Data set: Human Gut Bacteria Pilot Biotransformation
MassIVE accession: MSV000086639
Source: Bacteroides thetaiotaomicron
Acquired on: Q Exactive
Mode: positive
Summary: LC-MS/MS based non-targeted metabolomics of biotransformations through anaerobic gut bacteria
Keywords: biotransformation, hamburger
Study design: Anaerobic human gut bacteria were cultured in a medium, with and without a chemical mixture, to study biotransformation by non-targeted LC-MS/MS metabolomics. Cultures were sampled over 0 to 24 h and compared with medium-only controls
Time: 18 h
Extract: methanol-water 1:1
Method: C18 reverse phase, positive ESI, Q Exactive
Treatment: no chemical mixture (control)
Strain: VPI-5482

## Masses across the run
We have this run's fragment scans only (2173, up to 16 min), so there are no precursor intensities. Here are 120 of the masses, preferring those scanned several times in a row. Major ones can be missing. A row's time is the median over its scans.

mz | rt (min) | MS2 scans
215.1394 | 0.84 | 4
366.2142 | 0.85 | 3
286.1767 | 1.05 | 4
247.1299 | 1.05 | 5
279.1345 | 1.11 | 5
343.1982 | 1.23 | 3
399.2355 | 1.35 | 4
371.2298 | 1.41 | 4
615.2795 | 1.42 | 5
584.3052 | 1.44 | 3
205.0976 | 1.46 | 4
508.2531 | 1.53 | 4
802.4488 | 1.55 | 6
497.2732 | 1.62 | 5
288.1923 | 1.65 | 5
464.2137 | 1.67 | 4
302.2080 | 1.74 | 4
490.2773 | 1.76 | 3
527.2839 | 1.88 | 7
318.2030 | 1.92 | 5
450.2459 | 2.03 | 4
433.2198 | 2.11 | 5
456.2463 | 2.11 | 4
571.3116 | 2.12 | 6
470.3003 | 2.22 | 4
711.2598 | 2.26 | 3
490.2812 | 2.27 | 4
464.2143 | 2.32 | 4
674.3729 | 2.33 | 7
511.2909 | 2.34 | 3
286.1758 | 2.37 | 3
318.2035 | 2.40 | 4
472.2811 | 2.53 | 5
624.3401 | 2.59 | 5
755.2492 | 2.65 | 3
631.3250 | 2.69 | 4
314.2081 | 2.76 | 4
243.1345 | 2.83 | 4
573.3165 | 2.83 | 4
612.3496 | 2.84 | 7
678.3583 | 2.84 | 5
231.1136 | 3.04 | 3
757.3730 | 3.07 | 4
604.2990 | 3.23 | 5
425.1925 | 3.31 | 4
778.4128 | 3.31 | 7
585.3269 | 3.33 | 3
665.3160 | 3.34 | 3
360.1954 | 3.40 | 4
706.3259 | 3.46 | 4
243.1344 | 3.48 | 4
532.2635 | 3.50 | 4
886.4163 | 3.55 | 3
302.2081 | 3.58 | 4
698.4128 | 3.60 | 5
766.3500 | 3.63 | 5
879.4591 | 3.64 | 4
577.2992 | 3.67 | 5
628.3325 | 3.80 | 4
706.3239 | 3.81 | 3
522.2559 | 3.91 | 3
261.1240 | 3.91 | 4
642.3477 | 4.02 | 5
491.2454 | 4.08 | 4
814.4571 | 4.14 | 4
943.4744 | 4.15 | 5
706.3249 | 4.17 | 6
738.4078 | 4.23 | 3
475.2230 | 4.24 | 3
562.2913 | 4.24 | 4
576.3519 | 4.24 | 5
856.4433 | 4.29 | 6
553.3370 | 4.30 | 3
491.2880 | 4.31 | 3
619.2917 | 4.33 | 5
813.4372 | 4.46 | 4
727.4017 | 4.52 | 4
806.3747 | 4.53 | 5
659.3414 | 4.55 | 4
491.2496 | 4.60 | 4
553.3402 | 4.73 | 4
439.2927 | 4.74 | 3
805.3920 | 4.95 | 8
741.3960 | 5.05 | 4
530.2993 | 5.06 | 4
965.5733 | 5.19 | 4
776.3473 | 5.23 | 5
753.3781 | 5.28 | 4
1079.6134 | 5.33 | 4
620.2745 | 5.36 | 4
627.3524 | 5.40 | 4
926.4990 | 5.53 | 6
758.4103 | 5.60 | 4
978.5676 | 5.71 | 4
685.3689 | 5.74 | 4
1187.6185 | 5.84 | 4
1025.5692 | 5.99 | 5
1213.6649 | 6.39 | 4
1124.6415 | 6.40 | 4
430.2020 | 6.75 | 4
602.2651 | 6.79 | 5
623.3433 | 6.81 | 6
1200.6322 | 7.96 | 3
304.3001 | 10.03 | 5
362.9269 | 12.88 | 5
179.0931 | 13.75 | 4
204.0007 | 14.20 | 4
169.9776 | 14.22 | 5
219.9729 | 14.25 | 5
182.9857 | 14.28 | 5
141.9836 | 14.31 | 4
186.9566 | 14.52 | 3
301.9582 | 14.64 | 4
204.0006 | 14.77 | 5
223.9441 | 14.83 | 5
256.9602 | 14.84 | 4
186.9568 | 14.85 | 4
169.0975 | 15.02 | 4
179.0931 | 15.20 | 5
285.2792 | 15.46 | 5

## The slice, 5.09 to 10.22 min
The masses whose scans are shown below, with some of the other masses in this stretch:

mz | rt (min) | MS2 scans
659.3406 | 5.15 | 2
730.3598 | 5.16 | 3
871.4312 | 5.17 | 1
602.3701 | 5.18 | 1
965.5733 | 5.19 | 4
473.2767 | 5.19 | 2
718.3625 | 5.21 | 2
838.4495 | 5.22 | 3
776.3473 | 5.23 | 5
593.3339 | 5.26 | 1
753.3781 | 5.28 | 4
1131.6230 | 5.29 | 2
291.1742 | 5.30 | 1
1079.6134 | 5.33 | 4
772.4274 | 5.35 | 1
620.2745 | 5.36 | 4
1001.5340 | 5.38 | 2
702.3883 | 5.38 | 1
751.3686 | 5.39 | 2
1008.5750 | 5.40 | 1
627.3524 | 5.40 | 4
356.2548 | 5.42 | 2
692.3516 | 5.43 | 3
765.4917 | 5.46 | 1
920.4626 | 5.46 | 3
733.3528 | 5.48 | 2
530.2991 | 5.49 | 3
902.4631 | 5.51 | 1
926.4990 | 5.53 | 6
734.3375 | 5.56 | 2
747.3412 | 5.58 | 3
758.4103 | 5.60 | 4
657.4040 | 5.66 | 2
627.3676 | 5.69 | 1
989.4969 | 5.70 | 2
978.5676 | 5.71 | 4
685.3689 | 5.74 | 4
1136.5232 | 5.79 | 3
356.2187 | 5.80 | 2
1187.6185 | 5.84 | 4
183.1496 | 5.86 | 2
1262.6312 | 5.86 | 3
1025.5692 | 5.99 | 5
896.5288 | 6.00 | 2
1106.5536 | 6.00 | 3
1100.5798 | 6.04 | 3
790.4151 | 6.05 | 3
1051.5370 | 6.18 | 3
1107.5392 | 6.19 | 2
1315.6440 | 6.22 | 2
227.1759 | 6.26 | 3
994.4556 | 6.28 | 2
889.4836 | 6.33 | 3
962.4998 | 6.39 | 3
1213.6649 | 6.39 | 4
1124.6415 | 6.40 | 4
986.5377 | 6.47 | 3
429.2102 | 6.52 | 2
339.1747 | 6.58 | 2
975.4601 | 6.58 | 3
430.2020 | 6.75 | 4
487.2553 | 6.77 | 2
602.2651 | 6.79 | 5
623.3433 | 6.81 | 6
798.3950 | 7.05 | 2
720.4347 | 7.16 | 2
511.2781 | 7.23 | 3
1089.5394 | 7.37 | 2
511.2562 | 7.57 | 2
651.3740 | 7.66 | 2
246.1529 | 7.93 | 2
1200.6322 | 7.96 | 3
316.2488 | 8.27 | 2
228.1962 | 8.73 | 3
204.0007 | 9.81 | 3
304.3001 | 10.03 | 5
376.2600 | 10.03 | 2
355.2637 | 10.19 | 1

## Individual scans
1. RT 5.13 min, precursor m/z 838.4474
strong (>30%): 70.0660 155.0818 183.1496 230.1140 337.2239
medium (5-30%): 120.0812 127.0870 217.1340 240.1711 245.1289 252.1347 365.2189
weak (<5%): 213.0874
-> Tentatively CCC(C)C(NC(=O)C1CCCN1C(=O)CNC(=O)C1CCCN1C(=O)C(Cc1ccccc1)NC(=O)C1CCCN1)C(=O)N1CCCC1C(=O)NC(CC(N)=O)C(=O)O or a related isomer (C41H59N9O10, [M+H]+). Confidence 0.51.
Peak assignments: m/z 252.1347 C12H18N3O3+; m/z 245.1289 C14H17N2O2+; m/z 240.1711 C12H22N3O2+; m/z 230.1140 C9H16N3O4+; m/z 217.1340 C13H17N2O+; m/z 213.0874 C9H13N2O4+; m/z 183.1496 C10H19N2O+; m/z 155.0818 C7H11N2O2+; m/z 127.0870 C6H11N2O+; m/z 120.0812 C8H10N+; m/z 70.0660 C4H8N+
Ranked candidates for C41H59N9O10 [M+H]+: CCC(C)C(NC(=O)C1CCCN1C(=O)CNC(=O)C1CCCN1C(=O)C(Cc1ccccc1)NC(=O)C1CCCN1)C(=O)N1CCCC1C(=O)NC(CC(N)=O)C(=O)O 0.42; CC(C)CC(NC(=O)C1CCCN1C(=O)CNC(=O)C1CCCN1C(=O)C(Cc1ccccc1)NC(=O)C1CCCN1)C(=O)N1CCCC1C(=O)NC(CC(N)=O)C(=O)O (in silico) 0.03; something else 0.55

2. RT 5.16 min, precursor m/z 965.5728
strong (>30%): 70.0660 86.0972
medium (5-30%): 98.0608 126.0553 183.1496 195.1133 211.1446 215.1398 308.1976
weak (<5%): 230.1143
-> Tentative composition C45H77N10O13+. Confidence 0.61.
Peak assignments: m/z 308.1976 C16H26N3O3+; m/z 230.1143 C9H16N3O4+; m/z 215.1398 C10H19N2O3+; m/z 211.1446 C11H19N2O2+; m/z 195.1133 C10H15N2O2+; m/z 183.1496 C10H19N2O+; m/z 126.0553 C6H8NO2+; m/z 98.0608 C5H8NO+; m/z 86.0972 C5H12N+; m/z 70.0660 C4H8N+
Ranked candidates for C45H76N10O13 [M+H]+: CCC(C)C(N)C(=O)N1CCCC1C(=O)N1CCCC1C(=O)NC(CC(C)C)C(=O)NC(C(=O)NC(CCC(N)=O)C(=O)NC(C(=O)N1CCCC1C(=O)NC(C(=O)O)C(C)C)C(C)O)C(C)O 0.12; something else 0.88

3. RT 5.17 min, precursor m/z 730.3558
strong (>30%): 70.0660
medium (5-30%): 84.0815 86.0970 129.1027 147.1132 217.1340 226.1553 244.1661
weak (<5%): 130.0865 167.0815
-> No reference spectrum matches. No confident formula. Fragments with one fitting formula: 147.1132 C6H15N2O2+, 129.1027 C6H13N2O+, 86.0970 C5H12N+, 84.0815 C5H10N+.

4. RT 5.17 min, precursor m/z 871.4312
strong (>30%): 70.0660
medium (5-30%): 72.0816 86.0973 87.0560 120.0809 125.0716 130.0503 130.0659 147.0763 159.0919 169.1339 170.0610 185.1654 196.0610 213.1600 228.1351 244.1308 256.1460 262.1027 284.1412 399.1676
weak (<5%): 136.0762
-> C40H59N10O12+; most likely C40H58N10O12 as [M+H]+. No structure assigned. Confidence 0.76.
Peak assignments: m/z 256.1460 C15H18N3O+; m/z 228.1351 C10H18N3O3+; m/z 213.1600 C11H21N2O2+; m/z 196.0610 C9H10NO4+; m/z 185.1654 C10H21N2O+; m/z 170.0610 C11H8NO+; m/z 169.1339 C9H17N2O+; m/z 159.0919 C10H11N2+; m/z 147.0763 C5H11N2O3+; m/z 136.0762 C8H10NO+; m/z 130.0659 C9H8N+; m/z 130.0503 C5H8NO3+; m/z 125.0716 C6H9N2O+; m/z 120.0809 C8H10N+; m/z 87.0560 C3H7N2O+; m/z 86.0973 C5H12N+; m/z 72.0816 C4H10N+; m/z 70.0660 C4H8N+

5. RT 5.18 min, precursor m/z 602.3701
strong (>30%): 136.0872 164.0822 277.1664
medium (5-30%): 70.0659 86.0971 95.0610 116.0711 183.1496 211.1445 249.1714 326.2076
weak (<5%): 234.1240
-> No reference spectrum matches. No confident formula. Fragments with one fitting formula: 136.0872 C7H10N3+, 116.0711 C5H10NO2+, 95.0610 C5H7N2+, 86.0971 C5H12N+.

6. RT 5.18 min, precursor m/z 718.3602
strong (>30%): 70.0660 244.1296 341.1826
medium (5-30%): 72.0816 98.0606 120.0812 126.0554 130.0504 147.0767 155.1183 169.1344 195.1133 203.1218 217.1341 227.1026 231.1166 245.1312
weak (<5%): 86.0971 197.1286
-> Tentatively CSCCC(NC(=O)C(N)C(C)C)C(=O)NC(Cc1ccccc1)C(=O)N1CCCC1C(=O)N1CCCC1C(=O)NC(CCC(N)=O)C(=O)O or a related isomer (C34H51N7O8S, [M+H]+). Confidence 0.58.
Peak assignments: m/z 341.1826 C15H25N4O5+; m/z 244.1296 C10H18N3O4+; m/z 227.1026 C10H15N2O4+; m/z 217.1341 C13H17N2O+; m/z 203.1218 C9H19N2OS+; m/z 197.1286 C10H17N2O2+; m/z 195.1133 C10H15N2O2+; m/z 169.1344 C9H17N2O+; m/z 155.1183 C8H15N2O+; m/z 147.0767 C5H11N2O3+; m/z 130.0504 C5H8NO3+; m/z 126.0554 C6H8NO2+; m/z 120.0812 C8H10N+; m/z 98.0606 C5H8NO+; m/z 86.0971 C5H12N+; m/z 72.0816 C4H10N+; m/z 70.0660 C4H8N+

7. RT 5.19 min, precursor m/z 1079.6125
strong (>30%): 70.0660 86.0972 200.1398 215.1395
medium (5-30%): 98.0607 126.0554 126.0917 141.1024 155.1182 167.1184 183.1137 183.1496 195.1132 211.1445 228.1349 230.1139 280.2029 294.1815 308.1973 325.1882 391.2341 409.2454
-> Tentatively CCC(C)C(NC(=O)C(N)CC(N)=O)C(=O)N1CCCC1C(=O)N1CCCC1C(=O)NC(CC(C)C)C(=O)NC(C(=O)NC(CCC(N)=O)C(=O)NC(C(=O)N1CCCC1C(=O)NC(C(=O)O)C(C)C)C(C)O)C(C)O or a related isomer (C49H82N12O15, [M+H]+). Confidence 0.52.
Peak assignments: m/z 308.1973 C16H26N3O3+; m/z 294.1815 C15H24N3O3+; m/z 280.2029 C15H26N3O2+; m/z 230.1139 C9H16N3O4+; m/z 228.1349 C10H18N3O3+; m/z 215.1395 C10H19N2O3+; m/z 211.1445 C11H19N2O2+; m/z 200.1398 C9H18N3O2+; m/z 195.1132 C10H15N2O2+; m/z 183.1496 C10H19N2O+; m/z 183.1137 C9H15N2O2+; m/z 167.1184 C9H15N2O+; m/z 155.1182 C8H15N2O+; m/z 141.1024 C7H13N2O+; m/z 126.0917 C7H12NO+; m/z 126.0554 C6H8NO2+; m/z 98.0607 C5H8NO+; m/z 86.0972 C5H12N+; m/z 70.0660 C4H8N+
Ranked candidates for C49H82N12O15 [M+H]+: CCC(C)C(NC(=O)C(N)CC(N)=O)C(=O)N1CCCC1C(=O)N1CCCC1C(=O)NC(CC(C)C)C(=O)NC(C(=O)NC(CCC(N)=O)C(=O)NC(C(=O)N1CCCC1C(=O)NC(C(=O)O)C(C)C)C(C)O)C(C)O 0.25; something else 0.75

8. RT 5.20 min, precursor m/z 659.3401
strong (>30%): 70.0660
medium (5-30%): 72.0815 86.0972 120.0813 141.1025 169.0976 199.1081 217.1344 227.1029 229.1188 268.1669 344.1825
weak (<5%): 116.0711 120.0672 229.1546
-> Tentative composition C32H47N6O9+. Confidence 0.59.
Peak assignments: m/z 344.1825 C15H26N3O6+; m/z 268.1669 C13H22N3O3+; m/z 229.1546 C11H21N2O3+; m/z 229.1188 C10H17N2O4+; m/z 227.1029 C10H15N2O4+; m/z 217.1344 C13H17N2O+; m/z 199.1081 C9H15N2O3+; m/z 169.0976 C8H13N2O2+; m/z 141.1025 C7H13N2O+; m/z 120.0813 C8H10N+; m/z 116.0711 C5H10NO2+; m/z 86.0972 C5H12N+; m/z 72.0815 C4H10N+; m/z 70.0660 C4H8N+

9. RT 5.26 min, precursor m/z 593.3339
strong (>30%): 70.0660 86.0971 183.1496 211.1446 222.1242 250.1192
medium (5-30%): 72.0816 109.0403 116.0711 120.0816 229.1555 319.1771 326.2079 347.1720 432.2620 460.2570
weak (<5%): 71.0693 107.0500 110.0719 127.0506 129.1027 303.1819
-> Tentative composition C33H45N4O6+. This spectrum alone may not be enough to confirm it. Confidence 0.59.
Peak assignments: m/z 460.2570 C25H36N2O6+•; m/z 347.1720 C17H23N4O4+; m/z 326.2079 C16H28N3O4+; m/z 319.1771 C16H23N4O3+; m/z 250.1192 C12H16N3O3+; m/z 229.1555 C11H21N2O3+; m/z 222.1242 C11H16N3O2+; m/z 211.1446 C11H19N2O2+; m/z 183.1496 C10H19N2O+; m/z 129.1027 C6H13N2O+; m/z 127.0506 C5H7N2O2+; m/z 120.0816 C8H10N+; m/z 116.0711 C5H10NO2+; m/z 110.0719 C5H8N3+; m/z 109.0403 C5H5N2O+; m/z 107.0500 C7H7O+; m/z 86.0971 C5H12N+; m/z 72.0816 C4H10N+; m/z 70.0660 C4H8N+

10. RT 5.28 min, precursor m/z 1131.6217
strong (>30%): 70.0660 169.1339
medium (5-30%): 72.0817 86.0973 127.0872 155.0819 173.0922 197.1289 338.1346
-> Tentative composition C51H83N14O15+. Confidence 0.57.
Peak assignments: m/z 197.1289 C10H17N2O2+; m/z 173.0922 C7H13N2O3+; m/z 169.1339 C9H17N2O+; m/z 155.0819 C7H11N2O2+; m/z 127.0872 C6H11N2O+; m/z 86.0973 C5H12N+; m/z 72.0817 C4H10N+; m/z 70.0660 C4H8N+

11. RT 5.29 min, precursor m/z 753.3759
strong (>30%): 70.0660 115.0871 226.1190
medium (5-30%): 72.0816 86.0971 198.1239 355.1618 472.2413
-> C33H53N8O12+; most likely C33H52N8O12 as [M+H]+. No structure assigned. Confidence 0.78.
Peak assignments: m/z 226.1190 C10H16N3O3+; m/z 198.1239 C9H16N3O2+; m/z 115.0871 C5H11N2O+; m/z 86.0971 C5H12N+; m/z 72.0816 C4H10N+; m/z 70.0660 C4H8N+
Ranked candidates for C33H52N8O12 [M+H]+: CC(C)CC(NC(=O)CNC(=O)C1CCC(=O)N1)C(=O)N1CCCC1C(=O)NC(CCC(N)=O)C(=O)NC(CCC(=O)O)C(=O)NC(C(=O)O)C(C)C (in silico) 0.06; CCC(C)C(NC(=O)CNC(=O)C1CCC(=O)N1)C(=O)N1CCCC1C(=O)NC(CCC(N)=O)C(=O)NC(CCC(=O)O)C(=O)NC(C(=O)O)C(C)C (in silico) 0.04; something else 0.90

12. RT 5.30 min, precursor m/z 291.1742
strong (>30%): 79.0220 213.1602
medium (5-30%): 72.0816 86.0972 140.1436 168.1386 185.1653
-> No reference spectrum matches. Tentative formulas, best first: C13H27N2O3S+ 0.85. If right, neutral C13H26N2O3S, [M+H]+. Under C13H27N2O3S+: fragment formulas: 213.1602 C11H21N2O2+, 185.1653 C10H21N2O+, 168.1386 C10H18NO+, 140.1436 C9H18N+, 86.0972 C5H12N+, 79.0220 C2H7OS+, 72.0816 C4H10N+.

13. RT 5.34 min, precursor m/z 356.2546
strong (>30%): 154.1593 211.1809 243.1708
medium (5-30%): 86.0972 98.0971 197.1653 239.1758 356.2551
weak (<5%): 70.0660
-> C18H34N3O4+; most likely C18H33N3O4 as [M+H]+. No structure assigned. Confidence 0.80.
Peak assignments: m/z 356.2551 C18H34N3O4+ (precursor); m/z 243.1708 C12H23N2O3+ (C6H11NO lost); m/z 239.1758 C13H23N2O2+ (C5H11NO2 lost); m/z 211.1809 C12H23N2O+ (C6H11NO3 lost); m/z 197.1653 C11H21N2O+ (C7H13NO3 lost); m/z 154.1593 C10H20N+; m/z 98.0971 C6H12N+; m/z 86.0972 C5H12N+; m/z 70.0660 C4H8N+

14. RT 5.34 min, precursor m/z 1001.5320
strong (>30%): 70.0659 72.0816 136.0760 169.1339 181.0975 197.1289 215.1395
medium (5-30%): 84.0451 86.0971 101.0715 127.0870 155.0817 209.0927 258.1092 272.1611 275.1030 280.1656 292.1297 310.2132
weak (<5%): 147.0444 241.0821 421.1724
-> [M+H]+ of C47H72N10O14; probably CC(C)CC(NC(=O)C(NC(=O)C1CCCN1C(=O)C(CCC(=O)O)NC(=O)C(CCC(N)=O)NC(=O)C(N)Cc1ccc(O)cc1)C(C)C)C(=O)NCC(=O)N1CCCC1C(=O)NC(C(=O)O)C(C)C or a near isomer. Confidence 0.74. Class: Carboxylic acids and derivatives.
Peak assignments: m/z 310.2132 C16H28N3O3+; m/z 292.1297 C14H18N3O4+; m/z 280.1656 C14H22N3O3+; m/z 275.1030 C14H15N2O4+; m/z 272.1611 C12H22N3O4+; m/z 258.1092 C10H16N3O5+; m/z 241.0821 C10H13N2O5+; m/z 215.1395 C10H19N2O3+; m/z 209.0927 C10H13N2O3+; m/z 197.1289 C10H17N2O2+; m/z 181.0975 C9H13N2O2+; m/z 169.1339 C9H17N2O+; m/z 155.0817 C7H11N2O2+; m/z 147.0444 C9H7O2+; m/z 136.0760 C8H10NO+; m/z 127.0870 C6H11N2O+; m/z 101.0715 C4H9N2O+; m/z 86.0971 C5H12N+; m/z 84.0451 C4H6NO+; m/z 72.0816 C4H10N+; m/z 70.0659 C4H8N+

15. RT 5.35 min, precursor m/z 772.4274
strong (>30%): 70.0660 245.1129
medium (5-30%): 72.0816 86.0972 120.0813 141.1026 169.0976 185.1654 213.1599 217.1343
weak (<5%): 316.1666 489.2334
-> C38H58N7O10+; most likely C38H57N7O10 as [M+H]+. No structure assigned. Confidence 0.89. Class: Polypeptides.
Peak assignments: m/z 316.1666 C17H22N3O3+; m/z 245.1129 C8H15N5O4+•; m/z 217.1343 C13H17N2O+; m/z 213.1599 C11H21N2O2+; m/z 185.1654 C10H21N2O+; m/z 169.0976 C8H13N2O2+; m/z 141.1026 C7H13N2O+; m/z 120.0813 C8H10N+; m/z 86.0972 C5H12N+; m/z 72.0816 C4H10N+; m/z 70.0660 C4H8N+
Ranked candidates for C38H57N7O10 [M+H]+: CC(C)CC(N)C(=O)NC(C(=O)NC(C)C(=O)N1CCCC1C(=O)NC(Cc1ccccc1)C(=O)N1CCCC1C(=O)NC(CCC(=O)O)C(=O)O)C(C)C (in silico) 0.13; something else 0.87

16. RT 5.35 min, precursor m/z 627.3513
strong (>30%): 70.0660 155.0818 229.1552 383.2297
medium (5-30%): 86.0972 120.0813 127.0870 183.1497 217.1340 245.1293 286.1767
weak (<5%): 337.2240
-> [M+H]+ of C32H46N6O7; probably Isoleucine, L-prolyl-phenylalanyl-prolylglycyl-prolyl-, CCC(C)C(NC(=O)C1CCCN1C(=O)CNC(=O)C1CCCN1C(=O)C(Cc1ccccc1)NC(=O)C1CCCN1)C(=O)O or a near isomer. Confidence 0.74.
Peak assignments: m/z 383.2297 C18H31N4O5+; m/z 286.1767 C13H24N3O4+; m/z 245.1293 C14H17N2O2+; m/z 229.1552 C11H21N2O3+; m/z 217.1340 C13H17N2O+; m/z 183.1497 C10H19N2O+; m/z 155.0818 C7H11N2O2+; m/z 127.0870 C6H11N2O+; m/z 120.0813 C8H10N+; m/z 86.0972 C5H12N+; m/z 70.0660 C4H8N+

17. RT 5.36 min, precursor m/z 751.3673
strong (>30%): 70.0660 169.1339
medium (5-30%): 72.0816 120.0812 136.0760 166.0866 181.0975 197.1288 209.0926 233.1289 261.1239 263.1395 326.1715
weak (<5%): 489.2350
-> Tentatively CC(C)C(NC(=O)C1CCCN1C(=O)C(N)Cc1ccc(O)cc1)C(=O)NC(CCC(=O)O)C(=O)N1CCCC1C(=O)NC(Cc1ccccc1)C(=O)O or a related isomer (C38H50N6O10, [M+H]+). Confidence 0.63.
Peak assignments: m/z 489.2350 C24H33N4O7+; m/z 326.1715 C15H24N3O5+; m/z 263.1395 C14H19N2O3+; m/z 261.1239 C14H17N2O3+; m/z 233.1289 C13H17N2O2+; m/z 209.0926 C10H13N2O3+; m/z 197.1288 C10H17N2O2+; m/z 181.0975 C9H13N2O2+; m/z 169.1339 C9H17N2O+; m/z 166.0866 C9H12NO2+; m/z 136.0760 C8H10NO+; m/z 120.0812 C8H10N+; m/z 72.0816 C4H10N+; m/z 70.0660 C4H8N+

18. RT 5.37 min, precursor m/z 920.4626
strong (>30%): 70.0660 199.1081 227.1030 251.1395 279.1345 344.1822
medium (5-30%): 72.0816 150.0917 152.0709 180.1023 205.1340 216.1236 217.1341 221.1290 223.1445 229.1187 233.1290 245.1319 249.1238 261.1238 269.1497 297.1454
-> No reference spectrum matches. No confident formula. Fragments with one fitting formula: 152.0709 C8H10NO2+, 150.0917 C9H12NO+.

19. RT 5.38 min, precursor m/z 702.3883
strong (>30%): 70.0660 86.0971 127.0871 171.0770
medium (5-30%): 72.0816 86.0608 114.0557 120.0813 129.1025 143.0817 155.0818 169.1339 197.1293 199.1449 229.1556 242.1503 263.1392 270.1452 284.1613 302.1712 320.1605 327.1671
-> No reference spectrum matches. No confident formula. Fragments with one fitting formula: 171.0770 C7H11N2O3+, 169.1339 C9H17N2O+, 155.0818 C7H11N2O2+, 143.0817 C6H11N2O2+, 129.1025 C6H13N2O+, 127.0871 C6H11N2O+, 120.0813 C8H10N+, 114.0557 C5H8NO2+, 86.0971 C5H12N+, 86.0608 C4H8NO+. Possible markers: 86.0971 (leucine or isoleucine immonium).

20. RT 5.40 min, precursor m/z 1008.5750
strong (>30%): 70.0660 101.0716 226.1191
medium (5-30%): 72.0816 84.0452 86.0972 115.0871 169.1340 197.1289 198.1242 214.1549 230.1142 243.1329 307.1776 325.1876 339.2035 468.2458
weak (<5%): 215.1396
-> Tentative composition C46H78N11O14+. Confidence 0.89.
Peak assignments: m/z 307.1776 C15H23N4O3+; m/z 230.1142 C9H16N3O4+; m/z 226.1191 C10H16N3O3+; m/z 215.1396 C10H19N2O3+; m/z 214.1549 C10H20N3O2+; m/z 198.1242 C9H16N3O2+; m/z 197.1289 C10H17N2O2+; m/z 169.1340 C9H17N2O+; m/z 115.0871 C5H11N2O+; m/z 101.0716 C4H9N2O+; m/z 86.0972 C5H12N+; m/z 84.0452 C4H6NO+; m/z 72.0816 C4H10N+; m/z 70.0660 C4H8N+

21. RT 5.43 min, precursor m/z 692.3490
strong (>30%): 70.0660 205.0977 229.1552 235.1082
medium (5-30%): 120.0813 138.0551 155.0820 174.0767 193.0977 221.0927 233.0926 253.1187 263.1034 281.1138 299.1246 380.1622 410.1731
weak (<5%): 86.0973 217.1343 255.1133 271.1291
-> C33H50N5O11+; most likely C33H49N5O11 as [M+H]+. No structure assigned. A better scan would help confirm this. Confidence 0.72.
Peak assignments: m/z 410.1731 C22H24N3O5+; m/z 299.1246 C13H19N2O6+; m/z 281.1138 C13H17N2O5+; m/z 271.1291 C12H19N2O5+; m/z 263.1034 C13H15N2O4+; m/z 255.1133 C15H15N2O2+; m/z 253.1187 C12H17N2O4+; m/z 235.1082 C12H15N2O3+; m/z 233.0926 C12H13N2O3+; m/z 229.1552 C11H21N2O3+; m/z 221.0927 C11H13N2O3+; m/z 217.1343 C13H17N2O+; m/z 205.0977 C11H13N2O2+; m/z 193.0977 C10H13N2O2+; m/z 174.0767 C7H12NO4+; m/z 155.0820 C7H11N2O2+; m/z 138.0551 C7H8NO2+; m/z 120.0813 C8H10N+; m/z 86.0973 C5H12N+; m/z 70.0660 C4H8N+

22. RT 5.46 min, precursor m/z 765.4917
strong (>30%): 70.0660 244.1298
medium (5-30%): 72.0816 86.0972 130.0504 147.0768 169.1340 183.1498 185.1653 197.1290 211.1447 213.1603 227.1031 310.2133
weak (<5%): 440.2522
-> C37H65N8O9+; most likely C37H64N8O9 as [M+H]+. No structure assigned. Confidence 0.76.
Peak assignments: m/z 440.2522 C20H34N5O6+; m/z 310.2133 C16H28N3O3+; m/z 244.1298 C10H18N3O4+; m/z 227.1031 C10H15N2O4+; m/z 213.1603 C11H21N2O2+; m/z 211.1447 C11H19N2O2+; m/z 197.1290 C10H17N2O2+; m/z 185.1653 C10H21N2O+; m/z 183.1498 C10H19N2O+; m/z 169.1340 C9H17N2O+; m/z 147.0768 C5H11N2O3+; m/z 130.0504 C5H8NO3+; m/z 86.0972 C5H12N+; m/z 72.0816 C4H10N+; m/z 70.0660 C4H8N+

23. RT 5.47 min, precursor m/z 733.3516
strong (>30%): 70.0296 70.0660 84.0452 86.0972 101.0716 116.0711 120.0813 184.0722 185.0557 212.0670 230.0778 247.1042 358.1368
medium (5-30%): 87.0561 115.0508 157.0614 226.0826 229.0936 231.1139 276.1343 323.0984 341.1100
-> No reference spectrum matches. No confident formula. Fragments with one fitting formula: 157.0614 C6H9N2O3+, 120.0813 C8H10N+, 116.0711 C5H10NO2+, 115.0508 C4H7N2O2+, 101.0716 C4H9N2O+, 87.0561 C3H7N2O+, 86.0972 C5H12N+, 84.0452 C4H6NO+. Possible markers: 120.0813 (phenylalanine immonium), 84.0452 (glutamate or glutamine fragment).

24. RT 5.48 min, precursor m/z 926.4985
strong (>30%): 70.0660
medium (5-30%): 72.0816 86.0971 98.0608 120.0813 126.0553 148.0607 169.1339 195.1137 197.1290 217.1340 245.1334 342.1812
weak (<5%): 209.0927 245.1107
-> Tentatively CCC(C)C(NC(=O)C(Cc1ccccc1)NC(=O)C1CCCN1C(=O)C1CCCN1C(=O)C(N)C(C)C)C(=O)NC(CCC(N)=O)C(=O)N1CCCC1C(=O)NC(CCC(=O)O)C(=O)O or a related isomer (C45H67N9O12, [M+H]+). Confidence 0.52.
Peak assignments: m/z 217.1340 C13H17N2O+; m/z 209.0927 C10H13N2O3+; m/z 197.1290 C10H17N2O2+; m/z 195.1137 C10H15N2O2+; m/z 169.1339 C9H17N2O+; m/z 148.0607 C5H10NO4+; m/z 126.0553 C6H8NO2+; m/z 120.0813 C8H10N+; m/z 98.0608 C5H8NO+; m/z 86.0971 C5H12N+; m/z 72.0816 C4H10N+; m/z 70.0660 C4H8N+
Ranked candidates for C45H67N9O12 [M+H]+: CCC(C)C(NC(=O)C(Cc1ccccc1)NC(=O)C1CCCN1C(=O)C1CCCN1C(=O)C(N)C(C)C)C(=O)NC(CCC(N)=O)C(=O)N1CCCC1C(=O)NC(CCC(=O)O)C(=O)O 0.15; CC(C)CC(NC(=O)C(Cc1ccccc1)NC(=O)C1CCCN1C(=O)C1CCCN1C(=O)C(N)C(C)C)C(=O)NC(CCC(N)=O)C(=O)N1CCCC1C(=O)NC(CCC(=O)O)C(=O)O (in silico) 0.04; something else 0.81

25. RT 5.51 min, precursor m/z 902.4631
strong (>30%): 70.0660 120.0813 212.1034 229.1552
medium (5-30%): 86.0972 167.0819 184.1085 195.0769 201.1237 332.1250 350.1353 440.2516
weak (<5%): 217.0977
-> Tentatively CCC(C)C(NC(=O)C1CCCN1C(=O)C(CC(N)=O)NC(=O)C1CCCN1C(=O)C(NC(=O)C(CC(=O)O)NC(=O)C(CO)NC(=O)C(N)Cc1ccccc1)C(C)CC)C(=O)O or a related isomer (C42H63N9O13, [M+H]+). Confidence 0.51.
Peak assignments: m/z 350.1353 C16H20N3O6+; m/z 332.1250 C16H18N3O5+; m/z 229.1552 C11H21N2O3+; m/z 217.0977 C12H13N2O2+; m/z 212.1034 C9H14N3O3+; m/z 201.1237 C9H17N2O3+; m/z 195.0769 C9H11N2O3+; m/z 184.1085 C8H14N3O2+; m/z 167.0819 C8H11N2O2+; m/z 120.0813 C8H10N+; m/z 86.0972 C5H12N+; m/z 70.0660 C4H8N+
Ranked candidates for C42H63N9O13 [M+H]+: CCC(C)C(NC(=O)C1CCCN1C(=O)C(CC(N)=O)NC(=O)C1CCCN1C(=O)C(NC(=O)C(CC(=O)O)NC(=O)C(CO)NC(=O)C(N)Cc1ccccc1)C(C)CC)C(=O)O 0.28; CCC(C)C(NC(=O)C(CC(=O)O)NC(=O)C(CO)NC(=O)C(N)Cc1ccccc1)C(=O)N1CCCC1C(=O)NC(CC(N)=O)C(=O)N1CCCC1C(=O)NC(CC(C)C)C(=O)O (in silico) 0.03; something else 0.69

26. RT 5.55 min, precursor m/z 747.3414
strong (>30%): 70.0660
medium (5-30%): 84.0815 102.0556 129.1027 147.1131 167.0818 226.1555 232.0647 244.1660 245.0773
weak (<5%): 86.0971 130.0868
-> Tentative composition C35H51N6O10S+. Confidence 0.59.
Peak assignments: m/z 245.0773 C9H13N2O6+; m/z 244.1660 C11H22N3O3+; m/z 232.0647 C9H14NO4S+; m/z 226.1555 C11H20N3O2+; m/z 167.0818 C8H11N2O2+; m/z 147.1131 C6H15N2O2+; m/z 130.0868 C6H12NO2+; m/z 129.1027 C6H13N2O+; m/z 102.0556 C4H8NO2+; m/z 86.0971 C5H12N+; m/z 84.0815 C5H10N+; m/z 70.0660 C4H8N+

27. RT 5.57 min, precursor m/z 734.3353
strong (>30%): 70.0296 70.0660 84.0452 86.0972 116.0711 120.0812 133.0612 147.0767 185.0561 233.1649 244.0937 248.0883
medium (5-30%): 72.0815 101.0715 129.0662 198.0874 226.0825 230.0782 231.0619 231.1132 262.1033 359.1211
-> C33H48N7O12+; most likely C33H47N7O12 as [M+H]+. No structure assigned. Confidence 0.81.
Peak assignments: m/z 359.1211 C13H19N4O8+; m/z 262.1033 C9H16N3O6+; m/z 248.0883 C8H14N3O6+; m/z 244.0937 C9H14N3O5+; m/z 233.1649 C14H21N2O+; m/z 231.1132 C13H15N2O2+; m/z 231.0619 C8H11N2O6+; m/z 226.0825 C9H12N3O4+; m/z 198.0874 C8H12N3O3+; m/z 185.0561 C7H9N2O4+; m/z 147.0767 C5H11N2O3+; m/z 133.0612 C4H9N2O3+; m/z 129.0662 C5H9N2O2+; m/z 120.0812 C8H10N+; m/z 116.0711 C5H10NO2+; m/z 101.0715 C4H9N2O+; m/z 86.0972 C5H12N+; m/z 84.0452 C4H6NO+; m/z 72.0815 C4H10N+; m/z 70.0660 C4H8N+; m/z 70.0296 C3H4NO+

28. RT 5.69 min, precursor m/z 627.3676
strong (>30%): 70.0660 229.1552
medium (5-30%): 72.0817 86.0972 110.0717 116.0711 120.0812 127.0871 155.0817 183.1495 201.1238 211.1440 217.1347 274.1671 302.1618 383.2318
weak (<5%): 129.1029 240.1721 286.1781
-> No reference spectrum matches. No confident formula. Fragments with one fitting formula: 155.0817 C7H11N2O2+, 127.0871 C6H11N2O+, 120.0812 C8H10N+, 116.0711 C5H10NO2+, 110.0717 C5H8N3+, 86.0972 C5H12N+. Possible markers: 86.0972 (leucine or isoleucine immonium).

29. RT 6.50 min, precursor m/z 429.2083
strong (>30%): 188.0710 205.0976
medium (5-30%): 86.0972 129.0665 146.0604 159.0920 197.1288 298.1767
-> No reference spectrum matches. No confident formula. Fragments with one fitting formula: 159.0920 C10H11N2+, 129.0665 C5H9N2O2+, 86.0972 C5H12N+. Possible markers: 159.0920 (tryptophan immonium).

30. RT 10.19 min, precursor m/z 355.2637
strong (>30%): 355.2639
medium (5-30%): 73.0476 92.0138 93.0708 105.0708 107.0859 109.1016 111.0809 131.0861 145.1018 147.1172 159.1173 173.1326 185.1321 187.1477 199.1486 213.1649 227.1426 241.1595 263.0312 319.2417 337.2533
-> [M+H-2H2O]+ of C24H38O4; probably 3a,7k-chenodeoxy-cholic-acid, CC(CCC(=O)O)C1CCC2C3C(=O)CC4CC(O)CCC4(C)C3CCC12C or a near isomer. Confidence 0.76.
Peak assignments: m/z 355.2639 C24H35O2+ (precursor); m/z 337.2533 C24H33O+ (H2O lost); m/z 241.1595 C17H21O+ (C7H14O lost); m/z 213.1649 C16H21+ (C8H14O2 lost); m/z 199.1486 C15H19+ (C9H16O2 lost); m/z 185.1321 C14H17+ (C10H18O2 lost); m/z 173.1326 C13H17+ (C11H18O2 lost); m/z 159.1173 C12H15+ (C12H20O2 lost); m/z 147.1172 C11H15+; m/z 145.1018 C11H13+; m/z 131.0861 C10H11+; m/z 111.0809 C7H11O+; m/z 109.1016 C8H13+; m/z 107.0859 C8H11+; m/z 105.0708 C8H9+; m/z 93.0708 C7H9+
Ranked candidates for C24H38O4 [M+H-2H2O]+: 3a,7k-chenodeoxy-cholic-acid, CC(CCC(=O)O)C1CCC2C3C(=O)CC4CC(O)CCC4(C)C3CCC12C 0.30; 3beta-Hydroxy-11-oxo-5beta-cholan-24-oic Acid, CC(CCC(=O)O)C1CCC2C3CCC4CC(O)CCC4(C)C3C(=O)CC12C 0.10; 12alpha-hydroxy-3-oxo-5beta-cholan-24-oate, CC(CCC(=O)O)C1CCC2C3CCC4CC(=O)CCC4(C)C3CC(O)C12C 0.10; 7-Ketoisodeoxycholic acid, CC(CCC(=O)O)C1CCC2C3C(=O)CC4CCCCC4(C)C3CC(O)C12C 0.08; CC(CCC(=O)O)C1CCC2C3CC(=O)C4CC(O)CCC4(C)C3CCC12C 0.04; something else 0.38

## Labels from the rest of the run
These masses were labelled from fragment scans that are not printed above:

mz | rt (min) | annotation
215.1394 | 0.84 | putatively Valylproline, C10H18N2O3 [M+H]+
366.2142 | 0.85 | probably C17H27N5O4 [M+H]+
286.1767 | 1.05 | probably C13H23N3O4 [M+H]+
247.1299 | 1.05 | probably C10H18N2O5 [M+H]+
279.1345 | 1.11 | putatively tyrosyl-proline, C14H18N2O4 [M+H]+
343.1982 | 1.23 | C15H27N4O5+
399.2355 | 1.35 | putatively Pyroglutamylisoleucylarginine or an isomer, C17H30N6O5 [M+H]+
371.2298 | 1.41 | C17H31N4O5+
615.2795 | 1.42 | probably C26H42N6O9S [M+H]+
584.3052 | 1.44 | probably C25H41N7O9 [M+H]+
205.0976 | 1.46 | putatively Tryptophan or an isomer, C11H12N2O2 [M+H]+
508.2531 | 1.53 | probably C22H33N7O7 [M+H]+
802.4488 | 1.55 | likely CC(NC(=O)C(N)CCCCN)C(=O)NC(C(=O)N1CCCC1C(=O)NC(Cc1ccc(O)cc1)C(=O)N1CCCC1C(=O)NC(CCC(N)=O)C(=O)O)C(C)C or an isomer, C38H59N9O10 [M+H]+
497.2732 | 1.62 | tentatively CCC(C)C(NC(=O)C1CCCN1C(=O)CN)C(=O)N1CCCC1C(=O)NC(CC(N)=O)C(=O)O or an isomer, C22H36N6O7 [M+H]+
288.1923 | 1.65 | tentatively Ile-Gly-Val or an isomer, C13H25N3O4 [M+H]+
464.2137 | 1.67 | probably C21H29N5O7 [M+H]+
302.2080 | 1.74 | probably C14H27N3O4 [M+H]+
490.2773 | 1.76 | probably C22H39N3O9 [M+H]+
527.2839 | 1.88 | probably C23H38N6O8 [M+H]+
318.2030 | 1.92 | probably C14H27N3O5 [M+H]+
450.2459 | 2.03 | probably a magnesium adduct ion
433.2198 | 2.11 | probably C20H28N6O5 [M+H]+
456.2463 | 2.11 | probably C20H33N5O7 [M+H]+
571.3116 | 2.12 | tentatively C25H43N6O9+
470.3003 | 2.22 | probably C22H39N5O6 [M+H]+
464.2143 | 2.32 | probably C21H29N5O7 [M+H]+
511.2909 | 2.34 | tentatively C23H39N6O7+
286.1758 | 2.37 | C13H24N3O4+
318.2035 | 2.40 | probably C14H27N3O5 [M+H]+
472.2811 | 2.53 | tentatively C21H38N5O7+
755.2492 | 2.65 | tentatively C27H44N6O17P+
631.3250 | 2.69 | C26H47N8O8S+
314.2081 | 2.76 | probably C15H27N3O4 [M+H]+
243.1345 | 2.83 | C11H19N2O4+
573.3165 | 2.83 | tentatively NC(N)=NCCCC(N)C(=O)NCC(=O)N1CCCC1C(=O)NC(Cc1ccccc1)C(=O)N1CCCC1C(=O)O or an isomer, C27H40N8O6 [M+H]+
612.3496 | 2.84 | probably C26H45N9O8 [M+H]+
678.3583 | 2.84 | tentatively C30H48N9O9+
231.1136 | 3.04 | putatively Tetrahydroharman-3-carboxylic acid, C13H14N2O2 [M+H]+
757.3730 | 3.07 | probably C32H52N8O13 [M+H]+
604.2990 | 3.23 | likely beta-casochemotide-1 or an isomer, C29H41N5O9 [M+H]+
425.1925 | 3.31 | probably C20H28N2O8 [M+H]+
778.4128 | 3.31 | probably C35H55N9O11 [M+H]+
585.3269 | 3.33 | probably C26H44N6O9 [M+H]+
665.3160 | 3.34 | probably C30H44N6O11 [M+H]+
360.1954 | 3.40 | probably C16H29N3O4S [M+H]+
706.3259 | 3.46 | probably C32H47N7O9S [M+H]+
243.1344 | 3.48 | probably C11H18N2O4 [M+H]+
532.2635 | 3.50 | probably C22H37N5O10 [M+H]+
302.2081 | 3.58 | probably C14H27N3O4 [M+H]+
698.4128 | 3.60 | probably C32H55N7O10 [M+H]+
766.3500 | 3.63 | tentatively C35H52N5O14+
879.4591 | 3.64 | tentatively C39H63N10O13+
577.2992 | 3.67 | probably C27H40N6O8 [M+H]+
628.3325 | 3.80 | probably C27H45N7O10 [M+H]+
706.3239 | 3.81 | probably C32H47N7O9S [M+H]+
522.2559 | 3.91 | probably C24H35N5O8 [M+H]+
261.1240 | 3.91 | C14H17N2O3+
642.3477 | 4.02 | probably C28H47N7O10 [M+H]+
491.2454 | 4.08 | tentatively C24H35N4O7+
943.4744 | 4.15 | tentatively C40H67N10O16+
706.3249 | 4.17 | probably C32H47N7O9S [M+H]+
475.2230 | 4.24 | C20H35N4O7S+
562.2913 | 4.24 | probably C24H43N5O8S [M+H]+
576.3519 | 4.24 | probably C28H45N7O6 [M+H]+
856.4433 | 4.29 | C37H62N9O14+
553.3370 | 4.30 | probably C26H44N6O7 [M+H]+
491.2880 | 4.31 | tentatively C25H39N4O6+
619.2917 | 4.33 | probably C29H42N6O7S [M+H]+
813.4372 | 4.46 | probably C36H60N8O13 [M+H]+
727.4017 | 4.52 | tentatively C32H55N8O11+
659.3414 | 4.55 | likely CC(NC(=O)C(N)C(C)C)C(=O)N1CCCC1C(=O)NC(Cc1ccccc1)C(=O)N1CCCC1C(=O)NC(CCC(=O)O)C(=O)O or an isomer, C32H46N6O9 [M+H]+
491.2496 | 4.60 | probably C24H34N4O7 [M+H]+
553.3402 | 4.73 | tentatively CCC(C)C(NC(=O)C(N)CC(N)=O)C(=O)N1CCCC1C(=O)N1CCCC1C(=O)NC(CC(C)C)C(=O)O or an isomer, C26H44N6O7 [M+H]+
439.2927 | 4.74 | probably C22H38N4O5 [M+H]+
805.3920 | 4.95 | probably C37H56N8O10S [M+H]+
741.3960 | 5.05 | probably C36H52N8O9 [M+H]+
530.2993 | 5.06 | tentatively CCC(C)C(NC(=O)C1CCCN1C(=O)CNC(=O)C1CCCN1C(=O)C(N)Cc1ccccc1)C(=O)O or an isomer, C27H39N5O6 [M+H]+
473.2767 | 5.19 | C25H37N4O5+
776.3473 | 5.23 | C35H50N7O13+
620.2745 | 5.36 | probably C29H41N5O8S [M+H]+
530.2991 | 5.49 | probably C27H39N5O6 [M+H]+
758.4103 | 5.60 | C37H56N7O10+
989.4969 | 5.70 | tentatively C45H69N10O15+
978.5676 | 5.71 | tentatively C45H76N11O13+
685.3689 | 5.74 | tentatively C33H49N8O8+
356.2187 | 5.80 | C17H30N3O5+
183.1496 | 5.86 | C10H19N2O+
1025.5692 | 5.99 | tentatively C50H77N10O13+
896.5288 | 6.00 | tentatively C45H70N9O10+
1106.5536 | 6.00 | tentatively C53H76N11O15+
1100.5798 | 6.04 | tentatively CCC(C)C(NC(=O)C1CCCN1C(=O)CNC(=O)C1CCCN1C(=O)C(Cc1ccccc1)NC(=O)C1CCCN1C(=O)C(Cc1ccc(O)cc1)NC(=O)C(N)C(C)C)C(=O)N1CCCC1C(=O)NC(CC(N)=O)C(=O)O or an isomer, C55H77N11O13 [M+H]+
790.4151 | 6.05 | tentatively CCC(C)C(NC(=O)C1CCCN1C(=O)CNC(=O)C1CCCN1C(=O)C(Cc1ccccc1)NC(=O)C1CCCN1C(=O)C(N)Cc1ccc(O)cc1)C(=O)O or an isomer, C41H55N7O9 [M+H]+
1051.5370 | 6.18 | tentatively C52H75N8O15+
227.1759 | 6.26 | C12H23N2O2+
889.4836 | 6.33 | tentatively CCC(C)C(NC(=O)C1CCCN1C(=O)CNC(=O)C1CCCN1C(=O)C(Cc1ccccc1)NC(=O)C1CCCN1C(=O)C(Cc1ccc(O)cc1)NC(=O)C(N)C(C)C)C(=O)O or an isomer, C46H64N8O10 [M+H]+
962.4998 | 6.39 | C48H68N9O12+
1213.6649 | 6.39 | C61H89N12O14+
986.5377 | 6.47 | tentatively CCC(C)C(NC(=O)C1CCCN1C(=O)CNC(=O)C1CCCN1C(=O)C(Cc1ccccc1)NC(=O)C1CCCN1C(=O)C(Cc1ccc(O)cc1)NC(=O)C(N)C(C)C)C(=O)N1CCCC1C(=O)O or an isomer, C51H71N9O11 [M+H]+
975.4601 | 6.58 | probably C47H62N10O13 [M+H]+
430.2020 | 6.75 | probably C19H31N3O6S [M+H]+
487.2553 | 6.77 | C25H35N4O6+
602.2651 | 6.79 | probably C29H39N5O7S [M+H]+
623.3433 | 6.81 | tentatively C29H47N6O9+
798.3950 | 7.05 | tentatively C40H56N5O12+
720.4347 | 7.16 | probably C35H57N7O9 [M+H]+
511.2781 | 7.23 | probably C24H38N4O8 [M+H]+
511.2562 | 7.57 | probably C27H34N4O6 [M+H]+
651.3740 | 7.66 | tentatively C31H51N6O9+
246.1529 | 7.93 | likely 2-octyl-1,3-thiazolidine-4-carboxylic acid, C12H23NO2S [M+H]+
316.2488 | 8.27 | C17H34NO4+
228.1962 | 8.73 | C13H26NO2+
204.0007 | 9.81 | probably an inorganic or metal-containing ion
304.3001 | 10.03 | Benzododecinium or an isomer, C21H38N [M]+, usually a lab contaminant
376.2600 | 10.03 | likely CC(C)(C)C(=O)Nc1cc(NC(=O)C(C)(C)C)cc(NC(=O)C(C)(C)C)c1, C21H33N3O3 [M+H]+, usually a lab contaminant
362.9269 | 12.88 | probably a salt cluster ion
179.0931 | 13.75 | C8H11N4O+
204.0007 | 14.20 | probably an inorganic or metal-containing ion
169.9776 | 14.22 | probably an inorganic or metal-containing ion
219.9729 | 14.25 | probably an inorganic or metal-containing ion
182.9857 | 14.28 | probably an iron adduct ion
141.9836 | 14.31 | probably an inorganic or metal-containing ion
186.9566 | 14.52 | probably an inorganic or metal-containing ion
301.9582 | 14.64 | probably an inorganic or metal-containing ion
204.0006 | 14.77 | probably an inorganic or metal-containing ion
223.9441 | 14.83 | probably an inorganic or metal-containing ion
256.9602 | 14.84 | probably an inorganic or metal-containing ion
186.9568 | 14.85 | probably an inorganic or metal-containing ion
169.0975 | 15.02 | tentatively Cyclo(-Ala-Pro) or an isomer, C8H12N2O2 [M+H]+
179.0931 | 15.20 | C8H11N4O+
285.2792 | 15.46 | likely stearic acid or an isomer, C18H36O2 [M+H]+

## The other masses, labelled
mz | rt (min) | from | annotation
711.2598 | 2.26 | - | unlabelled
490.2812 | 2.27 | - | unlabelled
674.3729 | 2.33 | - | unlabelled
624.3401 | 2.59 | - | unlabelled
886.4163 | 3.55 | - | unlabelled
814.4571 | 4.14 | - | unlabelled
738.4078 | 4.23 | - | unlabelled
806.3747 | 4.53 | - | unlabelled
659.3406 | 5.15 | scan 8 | tentatively C32H47N6O9+
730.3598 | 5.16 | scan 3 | unlabelled
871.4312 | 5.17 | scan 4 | probably C40H58N10O12 [M+H]+
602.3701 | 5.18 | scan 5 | unlabelled
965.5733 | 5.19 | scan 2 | tentatively C45H77N10O13+
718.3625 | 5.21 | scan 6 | tentatively CSCCC(NC(=O)C(N)C(C)C)C(=O)NC(Cc1ccccc1)C(=O)N1CCCC1C(=O)N1CCCC1C(=O)NC(CCC(N)=O)C(=O)O or an isomer, C34H51N7O8S [M+H]+
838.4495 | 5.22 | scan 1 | tentatively CCC(C)C(NC(=O)C1CCCN1C(=O)CNC(=O)C1CCCN1C(=O)C(Cc1ccccc1)NC(=O)C1CCCN1)C(=O)N1CCCC1C(=O)NC(CC(N)=O)C(=O)O or an isomer, C41H59N9O10 [M+H]+
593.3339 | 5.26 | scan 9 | tentatively C33H45N4O6+
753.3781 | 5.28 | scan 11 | probably C33H52N8O12 [M+H]+
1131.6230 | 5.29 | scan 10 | tentatively C51H83N14O15+
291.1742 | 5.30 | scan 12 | unlabelled
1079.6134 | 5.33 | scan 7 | tentatively CCC(C)C(NC(=O)C(N)CC(N)=O)C(=O)N1CCCC1C(=O)N1CCCC1C(=O)NC(CC(C)C)C(=O)NC(C(=O)NC(CCC(N)=O)C(=O)NC(C(=O)N1CCCC1C(=O)NC(C(=O)O)C(C)C)C(C)O)C(C)O or an isomer, C49H82N12O15 [M+H]+
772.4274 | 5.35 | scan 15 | probably C38H57N7O10 [M+H]+
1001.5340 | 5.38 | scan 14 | likely CC(C)CC(NC(=O)C(NC(=O)C1CCCN1C(=O)C(CCC(=O)O)NC(=O)C(CCC(N)=O)NC(=O)C(N)Cc1ccc(O)cc1)C(C)C)C(=O)NCC(=O)N1CCCC1C(=O)NC(C(=O)O)C(C)C or an isomer, C47H72N10O14 [M+H]+
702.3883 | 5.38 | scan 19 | unlabelled
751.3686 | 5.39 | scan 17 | tentatively CC(C)C(NC(=O)C1CCCN1C(=O)C(N)Cc1ccc(O)cc1)C(=O)NC(CCC(=O)O)C(=O)N1CCCC1C(=O)NC(Cc1ccccc1)C(=O)O or an isomer, C38H50N6O10 [M+H]+
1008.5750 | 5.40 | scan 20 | tentatively C46H78N11O14+
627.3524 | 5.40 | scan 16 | likely Isoleucine, L-prolyl-phenylalanyl-prolylglycyl-prolyl- or an isomer, C32H46N6O7 [M+H]+
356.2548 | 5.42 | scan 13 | probably C18H33N3O4 [M+H]+
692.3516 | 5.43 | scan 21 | probably C33H49N5O11 [M+H]+
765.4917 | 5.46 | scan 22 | probably C37H64N8O9 [M+H]+
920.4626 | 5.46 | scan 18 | unlabelled
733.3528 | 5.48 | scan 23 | unlabelled
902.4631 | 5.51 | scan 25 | tentatively CCC(C)C(NC(=O)C1CCCN1C(=O)C(CC(N)=O)NC(=O)C1CCCN1C(=O)C(NC(=O)C(CC(=O)O)NC(=O)C(CO)NC(=O)C(N)Cc1ccccc1)C(C)CC)C(=O)O or an isomer, C42H63N9O13 [M+H]+
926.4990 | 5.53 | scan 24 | tentatively CCC(C)C(NC(=O)C(Cc1ccccc1)NC(=O)C1CCCN1C(=O)C1CCCN1C(=O)C(N)C(C)C)C(=O)NC(CCC(N)=O)C(=O)N1CCCC1C(=O)NC(CCC(=O)O)C(=O)O or an isomer, C45H67N9O12 [M+H]+
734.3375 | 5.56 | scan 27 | probably C33H47N7O12 [M+H]+
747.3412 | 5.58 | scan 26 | tentatively C35H51N6O10S+
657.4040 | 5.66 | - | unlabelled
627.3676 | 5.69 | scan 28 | unlabelled
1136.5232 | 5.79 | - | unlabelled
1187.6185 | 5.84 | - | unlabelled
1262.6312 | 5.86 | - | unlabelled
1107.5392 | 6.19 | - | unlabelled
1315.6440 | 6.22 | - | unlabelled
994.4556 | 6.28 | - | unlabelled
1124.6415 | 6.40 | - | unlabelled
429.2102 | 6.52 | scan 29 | unlabelled
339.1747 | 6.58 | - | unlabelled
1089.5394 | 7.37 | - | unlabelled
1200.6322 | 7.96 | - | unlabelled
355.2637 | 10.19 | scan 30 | likely 3a,7k-chenodeoxy-cholic-acid or an isomer, C24H38O4 [M+H-2H2O]+